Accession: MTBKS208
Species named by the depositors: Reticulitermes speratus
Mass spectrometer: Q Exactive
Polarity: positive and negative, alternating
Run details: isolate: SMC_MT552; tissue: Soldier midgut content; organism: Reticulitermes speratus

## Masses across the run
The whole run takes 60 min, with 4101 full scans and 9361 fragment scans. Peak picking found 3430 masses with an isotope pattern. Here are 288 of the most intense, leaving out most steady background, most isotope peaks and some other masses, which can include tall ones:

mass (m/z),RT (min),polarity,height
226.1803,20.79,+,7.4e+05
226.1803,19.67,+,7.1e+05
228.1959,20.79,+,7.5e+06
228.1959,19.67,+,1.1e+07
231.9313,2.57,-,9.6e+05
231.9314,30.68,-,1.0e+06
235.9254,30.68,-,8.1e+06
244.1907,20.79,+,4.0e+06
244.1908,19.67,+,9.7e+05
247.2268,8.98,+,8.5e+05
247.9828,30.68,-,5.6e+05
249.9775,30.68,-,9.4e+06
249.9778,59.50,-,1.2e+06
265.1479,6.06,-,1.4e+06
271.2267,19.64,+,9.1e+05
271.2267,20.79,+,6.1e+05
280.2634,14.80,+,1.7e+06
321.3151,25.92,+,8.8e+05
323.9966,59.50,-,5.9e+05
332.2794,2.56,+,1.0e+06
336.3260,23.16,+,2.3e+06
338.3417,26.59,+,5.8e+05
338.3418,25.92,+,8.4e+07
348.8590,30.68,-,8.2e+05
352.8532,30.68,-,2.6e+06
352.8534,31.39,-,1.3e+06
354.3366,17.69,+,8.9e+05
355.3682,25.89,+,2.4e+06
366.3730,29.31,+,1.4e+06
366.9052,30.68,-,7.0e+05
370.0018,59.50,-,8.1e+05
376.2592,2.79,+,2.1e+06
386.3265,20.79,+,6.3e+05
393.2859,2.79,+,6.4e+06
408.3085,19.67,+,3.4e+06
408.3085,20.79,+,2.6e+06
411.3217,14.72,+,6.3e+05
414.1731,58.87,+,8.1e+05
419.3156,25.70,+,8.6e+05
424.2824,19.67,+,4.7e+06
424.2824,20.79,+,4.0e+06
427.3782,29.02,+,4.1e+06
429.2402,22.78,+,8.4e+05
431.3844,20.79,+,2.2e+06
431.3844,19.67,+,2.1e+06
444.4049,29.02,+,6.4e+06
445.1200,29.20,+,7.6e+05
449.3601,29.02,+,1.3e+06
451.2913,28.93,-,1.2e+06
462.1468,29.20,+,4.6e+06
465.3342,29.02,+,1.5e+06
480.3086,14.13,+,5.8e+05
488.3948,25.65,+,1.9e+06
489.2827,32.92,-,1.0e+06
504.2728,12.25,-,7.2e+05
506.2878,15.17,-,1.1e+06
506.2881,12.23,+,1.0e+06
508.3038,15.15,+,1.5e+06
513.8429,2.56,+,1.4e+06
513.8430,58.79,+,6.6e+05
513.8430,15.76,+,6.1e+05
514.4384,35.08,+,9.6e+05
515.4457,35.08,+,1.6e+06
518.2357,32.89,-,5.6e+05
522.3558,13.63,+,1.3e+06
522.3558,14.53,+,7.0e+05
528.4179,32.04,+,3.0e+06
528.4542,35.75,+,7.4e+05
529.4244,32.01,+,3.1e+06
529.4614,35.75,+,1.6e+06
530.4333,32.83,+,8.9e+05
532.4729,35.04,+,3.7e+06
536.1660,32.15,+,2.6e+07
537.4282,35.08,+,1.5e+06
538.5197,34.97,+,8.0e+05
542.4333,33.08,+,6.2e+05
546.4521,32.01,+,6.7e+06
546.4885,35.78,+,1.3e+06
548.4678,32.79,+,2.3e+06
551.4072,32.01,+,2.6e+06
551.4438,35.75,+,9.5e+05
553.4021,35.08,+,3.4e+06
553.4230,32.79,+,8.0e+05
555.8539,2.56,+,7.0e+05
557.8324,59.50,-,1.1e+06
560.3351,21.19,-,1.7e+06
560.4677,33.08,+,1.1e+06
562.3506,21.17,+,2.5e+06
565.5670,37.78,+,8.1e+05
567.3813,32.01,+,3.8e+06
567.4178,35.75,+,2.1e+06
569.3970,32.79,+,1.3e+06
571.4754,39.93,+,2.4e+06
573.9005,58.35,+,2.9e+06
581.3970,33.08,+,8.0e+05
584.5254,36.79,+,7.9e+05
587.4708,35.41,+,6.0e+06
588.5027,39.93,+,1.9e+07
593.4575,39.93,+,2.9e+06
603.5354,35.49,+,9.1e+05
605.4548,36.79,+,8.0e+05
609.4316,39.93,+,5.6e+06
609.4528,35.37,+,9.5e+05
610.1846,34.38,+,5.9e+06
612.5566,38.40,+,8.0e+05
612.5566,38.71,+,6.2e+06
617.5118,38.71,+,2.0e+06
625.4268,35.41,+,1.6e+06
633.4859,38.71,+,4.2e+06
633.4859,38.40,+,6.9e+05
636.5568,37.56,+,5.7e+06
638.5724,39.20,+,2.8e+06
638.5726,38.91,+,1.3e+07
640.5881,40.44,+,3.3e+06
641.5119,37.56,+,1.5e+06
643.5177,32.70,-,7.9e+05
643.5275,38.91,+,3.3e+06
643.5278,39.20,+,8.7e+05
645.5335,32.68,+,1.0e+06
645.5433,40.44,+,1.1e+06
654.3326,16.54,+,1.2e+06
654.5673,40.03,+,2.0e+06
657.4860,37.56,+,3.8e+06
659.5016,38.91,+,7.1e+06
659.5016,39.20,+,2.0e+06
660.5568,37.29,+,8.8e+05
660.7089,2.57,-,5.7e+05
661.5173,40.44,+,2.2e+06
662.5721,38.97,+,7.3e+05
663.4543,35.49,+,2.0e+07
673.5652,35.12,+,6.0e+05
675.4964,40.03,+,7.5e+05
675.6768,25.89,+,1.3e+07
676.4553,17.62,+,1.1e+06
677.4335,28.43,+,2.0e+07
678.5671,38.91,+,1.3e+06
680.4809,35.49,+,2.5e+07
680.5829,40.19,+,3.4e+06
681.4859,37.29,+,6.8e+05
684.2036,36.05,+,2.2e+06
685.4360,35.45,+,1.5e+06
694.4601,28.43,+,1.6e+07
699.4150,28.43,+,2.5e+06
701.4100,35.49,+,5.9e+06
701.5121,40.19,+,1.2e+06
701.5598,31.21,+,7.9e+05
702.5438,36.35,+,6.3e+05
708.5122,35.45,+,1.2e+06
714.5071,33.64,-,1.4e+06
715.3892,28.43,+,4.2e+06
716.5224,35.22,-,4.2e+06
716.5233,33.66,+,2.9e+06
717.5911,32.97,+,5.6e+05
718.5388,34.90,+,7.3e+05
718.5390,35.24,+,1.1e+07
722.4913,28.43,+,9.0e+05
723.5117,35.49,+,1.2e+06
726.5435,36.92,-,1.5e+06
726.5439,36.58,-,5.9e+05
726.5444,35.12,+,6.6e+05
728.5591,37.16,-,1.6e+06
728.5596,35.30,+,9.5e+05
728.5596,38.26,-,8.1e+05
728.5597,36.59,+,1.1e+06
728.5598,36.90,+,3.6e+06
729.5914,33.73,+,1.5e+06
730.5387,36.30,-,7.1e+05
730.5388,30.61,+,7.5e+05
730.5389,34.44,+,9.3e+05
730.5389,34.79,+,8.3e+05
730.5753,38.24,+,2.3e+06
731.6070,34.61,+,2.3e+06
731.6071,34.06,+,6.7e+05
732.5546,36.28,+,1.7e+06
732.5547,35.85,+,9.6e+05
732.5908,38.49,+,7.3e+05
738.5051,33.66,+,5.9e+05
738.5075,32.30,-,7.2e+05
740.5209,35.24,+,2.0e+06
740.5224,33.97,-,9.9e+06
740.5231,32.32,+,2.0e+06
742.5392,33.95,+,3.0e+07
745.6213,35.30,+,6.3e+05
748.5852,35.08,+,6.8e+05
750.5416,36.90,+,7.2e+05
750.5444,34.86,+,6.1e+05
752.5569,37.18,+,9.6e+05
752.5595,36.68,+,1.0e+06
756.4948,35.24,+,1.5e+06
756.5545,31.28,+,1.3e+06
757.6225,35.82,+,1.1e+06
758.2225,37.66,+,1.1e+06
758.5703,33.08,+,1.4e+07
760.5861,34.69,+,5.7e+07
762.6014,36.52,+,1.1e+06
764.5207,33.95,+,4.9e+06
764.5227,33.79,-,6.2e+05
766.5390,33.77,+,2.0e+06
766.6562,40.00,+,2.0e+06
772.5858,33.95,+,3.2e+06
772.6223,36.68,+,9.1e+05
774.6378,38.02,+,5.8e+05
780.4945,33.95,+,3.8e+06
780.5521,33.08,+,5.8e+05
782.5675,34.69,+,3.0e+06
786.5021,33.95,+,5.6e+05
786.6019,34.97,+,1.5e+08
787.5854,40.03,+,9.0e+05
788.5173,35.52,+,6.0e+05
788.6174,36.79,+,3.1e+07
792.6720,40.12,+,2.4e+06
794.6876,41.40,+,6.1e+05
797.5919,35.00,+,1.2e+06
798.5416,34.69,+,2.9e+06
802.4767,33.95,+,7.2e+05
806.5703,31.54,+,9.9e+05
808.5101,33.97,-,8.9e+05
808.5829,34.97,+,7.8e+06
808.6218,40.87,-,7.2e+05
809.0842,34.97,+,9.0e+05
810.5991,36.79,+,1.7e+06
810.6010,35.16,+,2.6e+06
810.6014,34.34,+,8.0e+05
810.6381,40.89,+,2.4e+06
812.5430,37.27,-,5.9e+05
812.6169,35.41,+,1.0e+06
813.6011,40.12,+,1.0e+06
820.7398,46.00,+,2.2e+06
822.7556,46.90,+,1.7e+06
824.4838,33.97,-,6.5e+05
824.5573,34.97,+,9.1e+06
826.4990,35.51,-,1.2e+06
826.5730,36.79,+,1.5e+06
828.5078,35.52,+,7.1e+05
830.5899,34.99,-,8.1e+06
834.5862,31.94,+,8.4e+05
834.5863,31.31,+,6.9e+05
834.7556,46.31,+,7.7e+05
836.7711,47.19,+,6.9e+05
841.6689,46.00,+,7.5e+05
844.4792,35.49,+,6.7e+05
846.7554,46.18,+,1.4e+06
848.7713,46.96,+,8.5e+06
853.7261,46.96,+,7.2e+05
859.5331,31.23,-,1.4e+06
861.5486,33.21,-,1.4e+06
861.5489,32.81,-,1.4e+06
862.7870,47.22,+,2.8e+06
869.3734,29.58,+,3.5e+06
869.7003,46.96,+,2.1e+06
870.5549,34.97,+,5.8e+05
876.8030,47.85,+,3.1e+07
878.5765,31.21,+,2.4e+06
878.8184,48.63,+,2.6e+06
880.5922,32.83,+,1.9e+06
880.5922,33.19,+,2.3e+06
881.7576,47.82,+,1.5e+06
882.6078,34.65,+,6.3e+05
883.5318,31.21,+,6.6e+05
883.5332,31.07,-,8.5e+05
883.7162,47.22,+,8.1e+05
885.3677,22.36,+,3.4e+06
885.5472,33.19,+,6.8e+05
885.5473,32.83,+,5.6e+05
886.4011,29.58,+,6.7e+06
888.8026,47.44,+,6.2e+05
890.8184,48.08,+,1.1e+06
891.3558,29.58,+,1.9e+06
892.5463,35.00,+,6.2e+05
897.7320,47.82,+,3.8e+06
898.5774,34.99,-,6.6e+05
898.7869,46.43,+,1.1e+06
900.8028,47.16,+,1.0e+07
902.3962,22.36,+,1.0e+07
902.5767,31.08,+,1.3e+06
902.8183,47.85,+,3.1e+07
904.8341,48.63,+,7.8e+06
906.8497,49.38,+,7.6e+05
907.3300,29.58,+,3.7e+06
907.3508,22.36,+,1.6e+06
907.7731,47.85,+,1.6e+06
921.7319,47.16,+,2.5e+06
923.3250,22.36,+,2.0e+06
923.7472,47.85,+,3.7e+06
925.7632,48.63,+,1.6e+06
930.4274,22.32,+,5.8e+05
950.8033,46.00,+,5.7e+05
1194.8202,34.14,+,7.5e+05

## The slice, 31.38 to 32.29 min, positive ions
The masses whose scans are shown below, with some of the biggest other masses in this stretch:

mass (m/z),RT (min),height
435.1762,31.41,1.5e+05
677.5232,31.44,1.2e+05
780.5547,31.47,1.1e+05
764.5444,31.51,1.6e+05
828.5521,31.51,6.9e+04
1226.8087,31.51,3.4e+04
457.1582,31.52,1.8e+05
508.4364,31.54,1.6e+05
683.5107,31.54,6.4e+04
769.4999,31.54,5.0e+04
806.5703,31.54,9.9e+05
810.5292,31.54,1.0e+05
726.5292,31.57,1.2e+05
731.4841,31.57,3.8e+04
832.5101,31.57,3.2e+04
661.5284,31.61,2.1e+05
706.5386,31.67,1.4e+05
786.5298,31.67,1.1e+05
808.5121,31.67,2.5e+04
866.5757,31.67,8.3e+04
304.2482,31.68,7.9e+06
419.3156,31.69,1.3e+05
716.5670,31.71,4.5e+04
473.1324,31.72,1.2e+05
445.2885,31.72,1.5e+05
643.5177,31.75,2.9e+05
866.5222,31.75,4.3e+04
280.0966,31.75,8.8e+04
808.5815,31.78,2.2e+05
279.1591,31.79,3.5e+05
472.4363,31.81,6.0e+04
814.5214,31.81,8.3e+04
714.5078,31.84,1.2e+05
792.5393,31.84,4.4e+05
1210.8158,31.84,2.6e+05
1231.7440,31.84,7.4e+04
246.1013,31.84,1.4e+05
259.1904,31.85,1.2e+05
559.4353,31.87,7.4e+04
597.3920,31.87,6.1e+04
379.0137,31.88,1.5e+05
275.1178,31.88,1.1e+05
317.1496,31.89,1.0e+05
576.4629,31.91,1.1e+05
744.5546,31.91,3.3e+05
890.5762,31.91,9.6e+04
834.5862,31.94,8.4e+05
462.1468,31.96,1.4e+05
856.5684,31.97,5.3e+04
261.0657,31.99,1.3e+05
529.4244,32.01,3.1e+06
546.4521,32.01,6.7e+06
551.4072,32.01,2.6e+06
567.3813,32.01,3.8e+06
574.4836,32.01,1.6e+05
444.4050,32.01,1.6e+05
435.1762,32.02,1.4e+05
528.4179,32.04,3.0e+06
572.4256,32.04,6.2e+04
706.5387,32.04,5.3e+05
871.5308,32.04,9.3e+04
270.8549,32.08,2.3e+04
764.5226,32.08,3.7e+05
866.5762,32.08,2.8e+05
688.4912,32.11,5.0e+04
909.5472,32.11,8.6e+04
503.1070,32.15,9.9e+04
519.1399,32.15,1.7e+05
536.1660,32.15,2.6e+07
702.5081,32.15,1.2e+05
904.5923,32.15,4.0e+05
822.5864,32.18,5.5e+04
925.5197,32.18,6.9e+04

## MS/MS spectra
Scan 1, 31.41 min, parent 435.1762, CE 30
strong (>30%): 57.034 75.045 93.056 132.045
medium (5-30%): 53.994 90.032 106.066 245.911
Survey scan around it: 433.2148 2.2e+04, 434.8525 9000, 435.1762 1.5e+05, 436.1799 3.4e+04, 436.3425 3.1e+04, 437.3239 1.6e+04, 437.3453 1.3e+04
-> Ion formula probably C21H27N2O8+. (p = 0.63).
Annotated peaks:
- 132.045 C8H6NO+
- 106.066 C7H8N+
- 93.056 C3H9O3+
- 75.045 C3H7O2+
- 57.034 C3H5O+
Possible structures for C21H26N2O8 [M+H]+ (probability):
- 0.18 O=C(Nc1ccc(Cc2ccc(NC(=O)OCC(O)CO)cc2)cc1)OCC(O)CO (in silico)
- 0.82 not listed

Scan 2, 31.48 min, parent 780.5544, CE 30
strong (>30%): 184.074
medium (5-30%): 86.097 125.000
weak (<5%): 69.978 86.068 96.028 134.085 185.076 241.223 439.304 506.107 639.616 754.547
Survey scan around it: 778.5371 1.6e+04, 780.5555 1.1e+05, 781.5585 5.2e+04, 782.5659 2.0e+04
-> Level 3: PC 36:5 | C44H78NO8P | [M+H]+. Only the total of carbons and double bonds is known.
Annotated peaks:
- 184.074 C5H15NO4P+
- 125.000 C2H6O4P+
- 86.097 C5H12N+

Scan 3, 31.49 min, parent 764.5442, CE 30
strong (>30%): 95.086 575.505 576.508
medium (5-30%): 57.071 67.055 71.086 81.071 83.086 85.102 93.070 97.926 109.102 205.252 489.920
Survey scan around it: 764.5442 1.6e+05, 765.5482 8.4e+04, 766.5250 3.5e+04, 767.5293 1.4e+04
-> [M+NH4]+ of PG 34:2, C40H75O10P (rule-based lipid annotation).
Annotated peaks:
- 575.505 C37H67O4+
- 109.102 C8H13+
- 95.086 C7H11+
- 93.070 C7H9+
- 85.102 C6H13+
- 83.086 C6H11+
- 81.071 C6H9+
- 71.086 C5H11+
- 67.055 C5H7+
- 57.071 C4H9+

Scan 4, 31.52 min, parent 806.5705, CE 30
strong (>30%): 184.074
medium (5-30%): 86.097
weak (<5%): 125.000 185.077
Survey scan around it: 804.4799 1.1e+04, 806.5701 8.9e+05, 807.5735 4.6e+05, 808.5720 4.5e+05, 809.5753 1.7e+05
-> PC 38:6, C46H80NO8P, [M+H]+; phosphatidylcholine by its class-specific fragments. Sum composition; the individual chains are not resolved.
Annotated peaks:
- 184.074 C5H15NO4P+
- 86.097 C5H12N+

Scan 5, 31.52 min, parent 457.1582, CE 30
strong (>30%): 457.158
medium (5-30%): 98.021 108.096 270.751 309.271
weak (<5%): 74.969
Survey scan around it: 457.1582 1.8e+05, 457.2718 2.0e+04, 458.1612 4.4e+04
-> Composition C21H26N2NaO8+; not identified further. This ion alone may not settle the call.

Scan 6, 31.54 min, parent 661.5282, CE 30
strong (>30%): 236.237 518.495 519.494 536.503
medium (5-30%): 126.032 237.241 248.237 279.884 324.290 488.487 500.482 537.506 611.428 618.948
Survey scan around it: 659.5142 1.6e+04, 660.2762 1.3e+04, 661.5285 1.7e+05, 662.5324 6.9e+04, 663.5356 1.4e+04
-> A weak lead: PE-Cer 34:1;O2, C36H73N2O6P, [M+H]+. (p = 0.64).
Annotated peaks:
- 518.495 C34H64NO2+
- 324.290 C20H38NO2+
- 248.237 C17H30N+
- 236.237 C16H30N+
- 126.032 C2H9NO3P+

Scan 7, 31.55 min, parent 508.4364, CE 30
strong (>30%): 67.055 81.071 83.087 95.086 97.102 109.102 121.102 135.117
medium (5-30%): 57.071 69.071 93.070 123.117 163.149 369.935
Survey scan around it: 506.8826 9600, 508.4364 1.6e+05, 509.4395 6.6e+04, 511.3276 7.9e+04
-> Ion formula probably C31H58NO4+. (p = 0.53).
Annotated peaks:
- 163.149 C12H19+
- 135.117 C10H15+
- 123.117 C9H15+
- 121.102 C9H13+
- 109.102 C8H13+
- 97.102 C7H13+
- 95.086 C7H11+
- 93.070 C7H9+
- 83.087 C6H11+
- 81.071 C6H9+
- 69.071 C5H9+
- 67.055 C5H7+
- 57.071 C4H9+

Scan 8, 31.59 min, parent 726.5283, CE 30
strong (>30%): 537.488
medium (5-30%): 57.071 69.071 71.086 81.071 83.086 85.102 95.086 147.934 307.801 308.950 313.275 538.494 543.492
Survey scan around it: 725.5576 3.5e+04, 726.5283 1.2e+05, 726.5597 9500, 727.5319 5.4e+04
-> phosphatidylglycerol (or its isomer BMP); PG 31:0; C37H73O10P; [M+NH4]+.
Annotated peaks:
- 543.492 C33H68O3P+
- 537.488 C34H65O4+
- 313.275 C19H37O3+
- 95.086 C7H11+
- 85.102 C6H13+
- 83.086 C6H11+
- 81.071 C6H9+
- 71.086 C5H11+
- 69.071 C5H9+
- 57.071 C4H9+

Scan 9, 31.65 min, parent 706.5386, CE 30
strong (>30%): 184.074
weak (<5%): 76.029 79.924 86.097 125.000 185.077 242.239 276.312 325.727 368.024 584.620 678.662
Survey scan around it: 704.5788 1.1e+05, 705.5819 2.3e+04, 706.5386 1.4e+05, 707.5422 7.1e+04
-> Lipid: PC 30:0 (C38H76NO8P, [M+H]+).
Annotated peaks:
- 184.074 C5H15NO4P+
- 86.097 C5H12N+

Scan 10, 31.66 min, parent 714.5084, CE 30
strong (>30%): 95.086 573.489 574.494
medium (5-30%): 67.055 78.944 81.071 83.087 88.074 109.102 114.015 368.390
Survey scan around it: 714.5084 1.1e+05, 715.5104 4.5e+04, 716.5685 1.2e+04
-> PE 34:3, C39H72NO8P, [M+H]+; phosphatidylethanolamine by its class-specific fragments. Sum composition; the individual chains are not resolved.
Annotated peaks:
- 573.489 C37H65O4+
- 368.390 C24H50NO+
- 109.102 C8H13+
- 95.086 C7H11+
- 83.087 C6H11+
- 81.071 C6H9+
- 67.055 C5H7+

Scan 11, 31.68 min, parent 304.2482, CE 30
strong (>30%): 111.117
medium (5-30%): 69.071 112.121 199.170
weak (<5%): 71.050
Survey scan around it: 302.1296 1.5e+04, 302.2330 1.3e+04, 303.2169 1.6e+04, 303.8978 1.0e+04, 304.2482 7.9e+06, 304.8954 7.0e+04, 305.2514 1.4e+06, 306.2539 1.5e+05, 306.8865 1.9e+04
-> Likely 2,2,4-Trimethyl-1,3-pentadienol diisobutyrate, CC(C)C(=O)OCC(C)(C)C(OC(=O)C(C)C)C(C)C (C16H30O4, [M+NH4]+). (p = 0.87). Likely class: Carboxylic acids and derivatives.
Annotated peaks:
- 199.170 C12H23O2+
- 111.117 C8H15+
- 69.071 C5H9+
Possible structures for C16H30O4 [M+NH4]+ (probability):
- 0.87 2,2,4-Trimethyl-1,3-pentadienol diisobutyrate, CC(C)C(=O)OCC(C)(C)C(OC(=O)C(C)C)C(C)C
- 0.04 (3-butanoyloxy-2,2,4-trimethylpentyl) butanoate, CCCC(=O)OCC(C)(C)C(OC(=O)CCC)C(C)C
- 0.09 not listed

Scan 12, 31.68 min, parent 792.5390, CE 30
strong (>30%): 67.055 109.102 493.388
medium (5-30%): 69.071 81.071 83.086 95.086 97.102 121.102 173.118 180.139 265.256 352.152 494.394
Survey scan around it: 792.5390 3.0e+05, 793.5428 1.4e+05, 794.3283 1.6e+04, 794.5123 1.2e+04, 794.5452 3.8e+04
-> No formula scored well. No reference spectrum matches.

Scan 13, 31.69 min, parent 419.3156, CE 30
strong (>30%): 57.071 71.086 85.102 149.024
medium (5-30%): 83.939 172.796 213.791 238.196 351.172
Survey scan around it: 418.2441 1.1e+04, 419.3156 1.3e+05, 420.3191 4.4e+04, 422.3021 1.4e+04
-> C26H43O4+; most likely C26H42O4 as [M+H]+. No structure assigned. (p = 0.97). Likely class: Benzene and substituted derivatives.
Annotated peaks:
- 149.024 C8H5O3+
- 85.102 C6H13+
- 71.086 C5H11+
- 57.071 C4H9+

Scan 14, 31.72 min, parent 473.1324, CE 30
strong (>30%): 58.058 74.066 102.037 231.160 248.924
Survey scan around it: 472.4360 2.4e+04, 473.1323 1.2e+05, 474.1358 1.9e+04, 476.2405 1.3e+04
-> Composition C21H26KN2O8+; not identified further. This ion alone may not settle the call. Some main peaks are unassigned, so the spectrum may be mixed.

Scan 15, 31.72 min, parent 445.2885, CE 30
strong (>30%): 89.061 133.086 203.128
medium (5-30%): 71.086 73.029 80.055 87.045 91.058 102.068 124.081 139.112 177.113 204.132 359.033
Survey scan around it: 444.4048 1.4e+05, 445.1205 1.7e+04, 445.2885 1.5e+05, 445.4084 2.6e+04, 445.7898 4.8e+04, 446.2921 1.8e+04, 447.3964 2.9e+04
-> No formula scored well. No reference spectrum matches.

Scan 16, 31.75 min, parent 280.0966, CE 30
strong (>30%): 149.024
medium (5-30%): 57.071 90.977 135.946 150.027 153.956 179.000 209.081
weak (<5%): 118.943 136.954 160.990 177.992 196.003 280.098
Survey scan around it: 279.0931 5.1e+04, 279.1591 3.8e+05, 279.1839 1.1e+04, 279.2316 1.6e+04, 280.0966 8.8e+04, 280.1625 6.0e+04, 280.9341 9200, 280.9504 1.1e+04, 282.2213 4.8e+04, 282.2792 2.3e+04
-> Candidate ion formulas, none certain: C17H14NO3+, score 0.25. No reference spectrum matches.

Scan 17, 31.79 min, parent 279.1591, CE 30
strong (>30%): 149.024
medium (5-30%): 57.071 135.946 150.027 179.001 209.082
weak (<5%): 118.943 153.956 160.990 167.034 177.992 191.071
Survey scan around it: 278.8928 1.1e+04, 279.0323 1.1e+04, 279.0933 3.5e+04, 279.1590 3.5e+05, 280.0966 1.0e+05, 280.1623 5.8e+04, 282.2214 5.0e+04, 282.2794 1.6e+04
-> C16H23O4+; most likely C16H22O4 as [M+H]+. No structure assigned. (p = 0.93). Likely class: Benzene and substituted derivatives. A better scan would help confirm this.
Annotated peaks:
- 209.082 C11H13O4+ loss of C5H10
- 191.071 C11H11O3+ loss of C5H12O
- 149.024 C8H5O3+
- 57.071 C4H9+

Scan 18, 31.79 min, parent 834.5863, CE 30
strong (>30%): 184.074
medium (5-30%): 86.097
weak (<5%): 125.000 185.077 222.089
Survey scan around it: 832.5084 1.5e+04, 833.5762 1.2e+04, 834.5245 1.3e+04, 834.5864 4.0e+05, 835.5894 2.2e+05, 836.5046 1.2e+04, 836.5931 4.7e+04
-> A weak lead: PC 36:2;O3, C44H84NO11P, [M+H]+. (p = 0.51).
Annotated peaks:
- 184.074 C5H15NO4P+
- 86.097 C5H12N+

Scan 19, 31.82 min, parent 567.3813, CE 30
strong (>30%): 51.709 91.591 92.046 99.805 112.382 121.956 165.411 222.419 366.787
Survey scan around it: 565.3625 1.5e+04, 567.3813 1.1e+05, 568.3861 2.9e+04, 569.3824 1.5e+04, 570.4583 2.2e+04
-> Ion formula probably C34H56KO4+. This ion alone may not settle the call. Some main peaks are unassigned, so the spectrum may be mixed.

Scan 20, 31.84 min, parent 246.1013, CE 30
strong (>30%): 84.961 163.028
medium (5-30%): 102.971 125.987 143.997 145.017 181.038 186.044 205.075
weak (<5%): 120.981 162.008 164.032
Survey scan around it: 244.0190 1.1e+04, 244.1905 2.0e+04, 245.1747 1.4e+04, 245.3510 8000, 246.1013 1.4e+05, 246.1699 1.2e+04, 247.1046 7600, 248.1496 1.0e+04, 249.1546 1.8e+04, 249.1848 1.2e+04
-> Probably not a sample metabolite as such: calcium adduct ion, CaC9H20NO4+. (p = 0.85)

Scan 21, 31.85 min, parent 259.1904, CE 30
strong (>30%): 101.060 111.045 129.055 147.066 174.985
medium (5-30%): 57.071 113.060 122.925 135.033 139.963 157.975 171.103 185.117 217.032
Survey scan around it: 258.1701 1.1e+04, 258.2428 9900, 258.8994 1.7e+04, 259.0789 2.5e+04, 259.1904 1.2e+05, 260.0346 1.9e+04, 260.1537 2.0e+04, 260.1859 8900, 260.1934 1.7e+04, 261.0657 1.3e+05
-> [M+H]+ of C14H26O4; best candidate, uncertain: dibutyladipate, CCCCOC(=O)CCCCC(=O)OCCCC. (p = 0.55). Likely class: Fatty Acyls.
Annotated peaks:
- 185.117 C10H17O3+ loss of C4H10O
- 171.103 C9H15O3+ loss of C5H12O
- 147.066 C6H11O4+
- 129.055 C6H9O3+
- 113.060 C6H9O2+
- 111.045 C6H7O2+
- 101.060 C5H9O2+
- 57.071 C4H9+
Possible structures for C14H26O4 [M+H]+ (probability):
- 0.55 dibutyladipate, CCCCOC(=O)CCCCC(=O)OCCCC
- 0.19 Diisobutyl adipate, CC(C)COC(=O)CCCCC(=O)OCC(C)C
- 0.26 not listed

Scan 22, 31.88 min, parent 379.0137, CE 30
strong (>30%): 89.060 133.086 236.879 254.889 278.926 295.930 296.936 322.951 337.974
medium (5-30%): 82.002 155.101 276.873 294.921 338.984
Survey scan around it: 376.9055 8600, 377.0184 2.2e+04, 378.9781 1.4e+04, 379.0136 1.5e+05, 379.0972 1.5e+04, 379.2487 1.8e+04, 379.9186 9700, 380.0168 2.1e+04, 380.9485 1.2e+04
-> Likely inorganic or metal-containing ion. (p = 0.80)

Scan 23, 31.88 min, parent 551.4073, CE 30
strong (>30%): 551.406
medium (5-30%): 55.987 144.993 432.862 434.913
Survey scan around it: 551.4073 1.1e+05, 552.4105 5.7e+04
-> Comes out with scan 19, and the two masses fit one molecule, C34H56O4, as [M+K]+ there and [M+Na]+ here. So this ion is probably C34H56NaO4+.

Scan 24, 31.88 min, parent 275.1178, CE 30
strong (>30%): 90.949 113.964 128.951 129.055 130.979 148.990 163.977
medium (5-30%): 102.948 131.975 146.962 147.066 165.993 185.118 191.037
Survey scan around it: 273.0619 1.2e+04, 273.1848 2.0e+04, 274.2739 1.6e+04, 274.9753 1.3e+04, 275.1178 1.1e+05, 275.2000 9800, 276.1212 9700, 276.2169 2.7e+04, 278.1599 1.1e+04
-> Probably not a sample metabolite as such: iron adduct ion, FeC11H25NO3+. (p = 0.91)

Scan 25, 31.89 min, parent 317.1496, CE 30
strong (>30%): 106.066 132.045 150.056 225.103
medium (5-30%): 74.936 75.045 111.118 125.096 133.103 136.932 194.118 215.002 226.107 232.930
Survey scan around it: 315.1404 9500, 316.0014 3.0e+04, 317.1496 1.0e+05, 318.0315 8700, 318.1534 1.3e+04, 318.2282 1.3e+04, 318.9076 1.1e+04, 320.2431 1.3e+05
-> C17H21N2O4+; most likely C17H20N2O4 as [M+H]+. No structure assigned. (p = 0.70).
Annotated peaks:
- 225.103 C14H13N2O+ loss of C3H8O3
- 194.118 C11H16NO2+
- 150.056 C8H8NO2+
- 132.045 C8H6NO+
- 125.096 C8H13O+
- 111.118 C8H15+
- 106.066 C7H8N+
- 75.045 C3H7O2+
Possible structures for C17H20N2O4 [M+H]+ (probability):
- 0.18 Nc1ccc(Cc2ccc(NC(=O)OCC(O)CO)cc2)cc1 (in silico)
- 0.82 not listed

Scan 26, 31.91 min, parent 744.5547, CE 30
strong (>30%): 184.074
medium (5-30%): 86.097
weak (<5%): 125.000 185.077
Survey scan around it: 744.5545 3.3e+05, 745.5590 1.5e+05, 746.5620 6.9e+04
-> Composition C41H79NO8P+; not identified further. (p = 1.00). Likely class: Glycerophospholipids.
Annotated peaks:
- 184.074 C5H15NO4P+
- 86.097 C5H12N+

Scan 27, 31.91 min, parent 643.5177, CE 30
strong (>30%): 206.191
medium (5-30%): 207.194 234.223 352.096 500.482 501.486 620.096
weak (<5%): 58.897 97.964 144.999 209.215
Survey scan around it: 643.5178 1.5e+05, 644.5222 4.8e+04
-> Ion formula probably C36H72N2O5P+. This ion alone may not settle the call. (p = 0.55).
Annotated peaks:
- 234.223 C16H28N+
- 206.191 C14H24N+

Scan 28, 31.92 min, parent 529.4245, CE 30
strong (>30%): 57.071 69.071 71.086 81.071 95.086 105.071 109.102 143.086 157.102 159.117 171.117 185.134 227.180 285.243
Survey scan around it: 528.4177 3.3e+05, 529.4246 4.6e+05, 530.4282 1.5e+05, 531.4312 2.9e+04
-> Comes out with scan 19, and together they fit one molecule, C34H56O4, as [M+K]+ there and [M+H]+ here. The ion is then C34H57O4+.
Annotated peaks:
- 285.243 C17H33O3+
- 227.180 C17H23+
- 185.134 C14H17+
- 171.117 C13H15+
- 159.117 C12H15+
- 157.102 C12H13+
- 143.086 C11H11+
- 109.102 C8H13+
- 105.071 C8H9+
- 95.086 C7H11+
- 81.071 C6H9+
- 71.086 C5H11+
- 69.071 C5H9+
- 57.071 C4H9+

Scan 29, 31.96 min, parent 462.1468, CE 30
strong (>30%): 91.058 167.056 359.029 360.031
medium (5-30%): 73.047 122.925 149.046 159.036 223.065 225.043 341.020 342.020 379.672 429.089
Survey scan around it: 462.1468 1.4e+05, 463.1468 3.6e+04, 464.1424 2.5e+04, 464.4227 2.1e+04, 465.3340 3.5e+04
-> Likely siloxane background ion. (p = 0.95)

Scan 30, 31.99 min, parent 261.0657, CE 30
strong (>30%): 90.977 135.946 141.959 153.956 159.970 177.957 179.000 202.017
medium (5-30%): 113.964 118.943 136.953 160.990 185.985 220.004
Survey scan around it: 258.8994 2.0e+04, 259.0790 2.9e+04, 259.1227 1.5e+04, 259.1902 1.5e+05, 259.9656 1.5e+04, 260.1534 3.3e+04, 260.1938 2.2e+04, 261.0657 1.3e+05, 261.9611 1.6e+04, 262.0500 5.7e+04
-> Probably not a sample metabolite as such: iron adduct ion, FeC9H19NO4+. (p = 0.83)

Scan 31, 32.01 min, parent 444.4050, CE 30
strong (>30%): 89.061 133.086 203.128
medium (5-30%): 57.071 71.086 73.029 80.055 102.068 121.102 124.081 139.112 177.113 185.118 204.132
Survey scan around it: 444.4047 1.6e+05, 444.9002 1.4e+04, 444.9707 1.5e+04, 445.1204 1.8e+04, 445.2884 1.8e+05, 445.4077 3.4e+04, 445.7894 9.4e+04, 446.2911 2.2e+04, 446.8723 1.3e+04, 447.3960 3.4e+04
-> C26H54NO4+; most likely C26H50O4 as [M+NH4]+. No structure assigned. (p = 0.99). Likely class: Fatty Acyls.
Annotated peaks:
- 203.128 C10H19O4+
- 185.118 C10H17O3+
- 139.112 C9H15O+
- 121.102 C9H13+
- 73.029 C3H5O2+
- 71.086 C5H11+
- 57.071 C4H9+
Possible structures for C26H50O4 [M+NH4]+ (probability):
- 0.25 Dioctyl sebacate, CCCCCCCCOC(=O)CCCCCCCCC(=O)OCCCCCCCC
- 0.11 bis (2ethylhexyl) sebacate, CCCCC(CC)COC(=O)CCCCCCCCC(=O)OCC(CC)CCCC
- 0.07 bis(6-methylheptyl) decanedioate, CC(C)CCCCCOC(=O)CCCCCCCCC(=O)OCCCCCC(C)C
- 0.57 not listed

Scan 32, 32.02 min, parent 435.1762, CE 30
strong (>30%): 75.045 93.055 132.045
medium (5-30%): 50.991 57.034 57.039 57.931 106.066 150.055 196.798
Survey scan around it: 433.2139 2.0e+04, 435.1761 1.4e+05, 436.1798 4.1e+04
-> Ion formula probably C21H27N2O8+. (p = 0.63).
Annotated peaks:
- 150.055 C8H8NO2+
- 132.045 C8H6NO+
- 106.066 C7H8N+
- 93.055 C3H9O3+
- 75.045 C3H7O2+
- 57.034 C3H5O+
Possible structures for C21H26N2O8 [M+H]+ (probability):
- 0.18 O=C(Nc1ccc(Cc2ccc(NC(=O)OCC(O)CO)cc2)cc1)OCC(O)CO (in silico)
- 0.82 not listed

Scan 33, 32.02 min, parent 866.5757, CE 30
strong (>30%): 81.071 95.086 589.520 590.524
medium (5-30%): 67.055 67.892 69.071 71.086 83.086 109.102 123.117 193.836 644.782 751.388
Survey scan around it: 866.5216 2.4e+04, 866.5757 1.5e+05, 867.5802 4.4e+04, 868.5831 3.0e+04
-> Fragments are those of a phosphatidylinositol. Mass fits PI 35:2, C44H81O13P, as [M+NH4]+.
Annotated peaks:
- 589.520 C38H69O4+
- 123.117 C9H15+
- 109.102 C8H13+
- 95.086 C7H11+
- 83.086 C6H11+
- 81.071 C6H9+
- 71.086 C5H11+
- 69.071 C5H9+
- 67.055 C5H7+

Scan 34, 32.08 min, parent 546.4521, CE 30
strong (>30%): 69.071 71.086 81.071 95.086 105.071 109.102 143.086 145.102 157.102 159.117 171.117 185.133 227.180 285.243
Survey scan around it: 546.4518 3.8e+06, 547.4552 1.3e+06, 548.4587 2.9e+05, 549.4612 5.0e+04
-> This mass peaks at the same time as that of scan 19, and together they fit one molecule, C34H56O4, as [M+K]+ there and [M+NH4]+ here. That would make the ion C34H60NO4+.
Annotated peaks:
- 285.243 C17H33O3+
- 227.180 C17H23+
- 185.133 C14H17+
- 171.117 C13H15+
- 159.117 C12H15+
- 157.102 C12H13+
- 145.102 C11H13+
- 143.086 C11H11+
- 109.102 C8H13+
- 105.071 C8H9+
- 95.086 C7H11+
- 81.071 C6H9+
- 71.086 C5H11+
- 69.071 C5H9+

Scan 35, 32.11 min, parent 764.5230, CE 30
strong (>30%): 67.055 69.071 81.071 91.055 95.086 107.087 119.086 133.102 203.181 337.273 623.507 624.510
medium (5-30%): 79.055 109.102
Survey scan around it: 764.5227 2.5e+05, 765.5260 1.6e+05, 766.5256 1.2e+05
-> [M+H]+ of PE 38:6, C43H74NO8P (rule-based lipid annotation).
Annotated peaks:
- 623.507 C41H67O4+
- 203.181 C15H23+
- 133.102 C10H13+
- 119.086 C9H11+
- 109.102 C8H13+
- 107.087 C8H11+
- 95.086 C7H11+
- 91.055 C7H7+
- 81.071 C6H9+
- 79.055 C6H7+
- 69.071 C5H9+
- 67.055 C5H7+

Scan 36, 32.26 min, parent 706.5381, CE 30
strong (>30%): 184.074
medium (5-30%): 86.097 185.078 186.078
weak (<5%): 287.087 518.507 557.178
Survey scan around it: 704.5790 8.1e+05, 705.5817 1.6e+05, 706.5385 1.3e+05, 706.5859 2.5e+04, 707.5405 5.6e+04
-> [M+H]+ of PC 30:0, C38H76NO8P (rule-based lipid annotation). Sum composition; the individual chains are not resolved.
Annotated peaks:
- 184.074 C5H15NO4P+
- 86.097 C5H12N+

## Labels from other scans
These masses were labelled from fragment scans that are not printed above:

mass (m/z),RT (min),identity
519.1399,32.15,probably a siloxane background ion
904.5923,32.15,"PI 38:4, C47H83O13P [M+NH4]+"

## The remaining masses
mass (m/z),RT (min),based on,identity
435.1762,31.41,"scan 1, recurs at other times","tentatively C21H27N2O8+ (perhaps background, or a peak's tail)"
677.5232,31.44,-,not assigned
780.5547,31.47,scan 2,"PC 36:5, C44H78NO8P [M+H]+"
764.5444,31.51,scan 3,"PG 34:2 or its isomer BMP, C40H75O10P [M+NH4]+"
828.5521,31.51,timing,probably [M+Na]+ of the molecule that gives 806.5703 (PC 38:6)
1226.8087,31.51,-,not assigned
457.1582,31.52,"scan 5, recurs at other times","probably C21H26N2NaO8+ (perhaps background, or a peak's tail)"
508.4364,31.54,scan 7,tentatively C31H58NO4+
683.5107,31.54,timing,probably [M+Na]+ of the molecule that gives 661.5284 (tentatively PE-Cer 34:1;O2)
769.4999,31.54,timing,probably [M+Na]+ of the molecule that gives 764.5444 (PG 34:2 or its isomer BMP)
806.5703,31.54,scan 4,"PC 38:6, C46H80NO8P [M+H]+"
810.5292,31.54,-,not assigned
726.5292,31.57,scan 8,"PG 31:0 or its isomer BMP, C37H73O10P [M+NH4]+"
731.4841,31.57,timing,probably [M+Na]+ of the molecule that gives 726.5292 (PG 31:0 or its isomer BMP)
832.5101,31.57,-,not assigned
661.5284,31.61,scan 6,"tentatively PE-Cer 34:1;O2, C36H73N2O6P [M+H]+"
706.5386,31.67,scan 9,"PC 30:0, C38H76NO8P [M+H]+"
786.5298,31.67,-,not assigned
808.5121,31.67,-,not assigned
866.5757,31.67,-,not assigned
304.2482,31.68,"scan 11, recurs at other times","likely 2,2,4-Trimethyl-1,3-pentadienol diisobutyrate, C16H30O4 [M+NH4]+, usually a lab contaminant (perhaps background, or a peak's tail)"
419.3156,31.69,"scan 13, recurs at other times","probably C26H42O4 [M+H]+ (perhaps background, or a peak's tail)"
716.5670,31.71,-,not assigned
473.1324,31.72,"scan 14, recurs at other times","probably C21H26KN2O8+ (the spectrum may be mixed) (perhaps background, or a peak's tail)"
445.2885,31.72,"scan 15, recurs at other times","not assigned (perhaps background, or a peak's tail)"
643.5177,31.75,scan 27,tentatively C36H72N2O5P+
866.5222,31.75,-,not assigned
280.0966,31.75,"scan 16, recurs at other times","not assigned (perhaps background, or a peak's tail)"
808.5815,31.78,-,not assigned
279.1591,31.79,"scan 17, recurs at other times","probably C16H22O4 [M+H]+ (perhaps background, or a peak's tail)"
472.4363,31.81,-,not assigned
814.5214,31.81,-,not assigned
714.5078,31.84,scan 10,"PE 34:3, C39H72NO8P [M+H]+"
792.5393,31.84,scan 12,not assigned
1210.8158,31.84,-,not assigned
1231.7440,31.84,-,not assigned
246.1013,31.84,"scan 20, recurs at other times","probably a calcium adduct ion (perhaps background, or a peak's tail)"
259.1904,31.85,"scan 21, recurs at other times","tentatively dibutyladipate, C14H26O4 [M+H]+, usually a lab contaminant (perhaps background, or a peak's tail)"
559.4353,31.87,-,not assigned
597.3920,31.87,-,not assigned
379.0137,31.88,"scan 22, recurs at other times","probably an inorganic or metal-containing ion (perhaps background, or a peak's tail)"
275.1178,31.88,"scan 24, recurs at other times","probably an iron adduct ion (perhaps background, or a peak's tail)"
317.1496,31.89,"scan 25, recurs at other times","probably C17H20N2O4 [M+H]+ (perhaps background, or a peak's tail)"
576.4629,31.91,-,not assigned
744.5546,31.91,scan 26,C41H79NO8P+
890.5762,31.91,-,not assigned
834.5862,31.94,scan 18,"tentatively PC 36:2;O3, C44H84NO11P [M+H]+"
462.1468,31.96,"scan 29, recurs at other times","probably a siloxane background ion (perhaps background, or a peak's tail)"
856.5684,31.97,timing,probably [M+Na]+ of the molecule that gives 834.5862 (tentatively PC 36:2;O3)
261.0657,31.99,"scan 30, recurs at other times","probably an iron adduct ion (perhaps background, or a peak's tail)"
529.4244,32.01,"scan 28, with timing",probably [M+H]+ of the molecule that gives 546.4521 (tentatively C34H56O4)
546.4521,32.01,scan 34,"tentatively C34H60NO4+, which with 529.4244, 551.4072 and 567.3813 fits [M+NH4]+ of C34H56O4"
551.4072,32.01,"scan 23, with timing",probably [M+Na]+ of the molecule that gives 546.4521 (tentatively C34H56O4)
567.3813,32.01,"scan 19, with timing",probably [M+K]+ of the molecule that gives 546.4521 (tentatively C34H56O4)
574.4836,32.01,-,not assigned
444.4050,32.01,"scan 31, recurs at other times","probably C26H50O4 [M+NH4]+ (perhaps background, or a peak's tail)"
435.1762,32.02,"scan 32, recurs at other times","tentatively C21H27N2O8+ (perhaps background, or a peak's tail)"
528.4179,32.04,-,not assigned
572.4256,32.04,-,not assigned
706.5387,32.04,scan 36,"PC 30:0, C38H76NO8P [M+H]+"
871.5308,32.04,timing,probably [M+Na]+ of the molecule that gives 866.5762 (PI 35:2)
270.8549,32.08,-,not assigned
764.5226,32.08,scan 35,"PE 38:6, C43H74NO8P [M+H]+"
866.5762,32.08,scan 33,"PI 35:2, C44H81O13P [M+NH4]+"
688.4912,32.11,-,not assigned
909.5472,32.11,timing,probably [M+Na]+ of the molecule that gives 904.5923 (PI 38:4)
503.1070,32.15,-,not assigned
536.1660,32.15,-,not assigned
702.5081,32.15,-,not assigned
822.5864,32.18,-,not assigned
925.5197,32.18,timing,probably [M+K]+ of the molecule that gives 904.5923 (PI 38:4)

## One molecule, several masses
- At 31.51 min, 2 masses probably come from one molecule, PG 34:2 or its isomer BMP (C40H75O10P): 764.5444 [M+NH4]+ and 769.4999 [M+Na]+.
- At 31.54 min, 2 masses probably come from one molecule, PC 38:6 (C46H80NO8P): 806.5703 [M+H]+ and 828.5521 [M+Na]+.
- At 31.57 min, 2 masses probably come from one molecule, PG 31:0 or its isomer BMP (C37H73O10P): 726.5292 [M+NH4]+ and 731.4841 [M+Na]+.
- At 31.61 min, 2 masses probably come from one molecule, tentatively PE-Cer 34:1;O2 (C36H73N2O6P): 661.5284 [M+H]+ and 683.5107 [M+Na]+.
- At 31.94 min, 2 masses probably come from one molecule, tentatively PC 36:2;O3 (C44H84NO11P): 834.5862 [M+H]+ and 856.5684 [M+Na]+.
- At 32.01 min, 4 masses probably come from one molecule, C34H56O4: 546.4521 [M+NH4]+, 529.4244 [M+H]+, 551.4072 [M+Na]+ and 567.3813 [M+K]+.
- At 32.08 min, 2 masses probably come from one molecule, PI 35:2 (C44H81O13P): 866.5762 [M+NH4]+ and 871.5308 [M+Na]+.
- At 32.15 min, 3 masses probably come from one molecule, PI 38:4 (C47H83O13P): 904.5923 [M+NH4]+, 909.5472 [M+Na]+ and 925.5197 [M+K]+.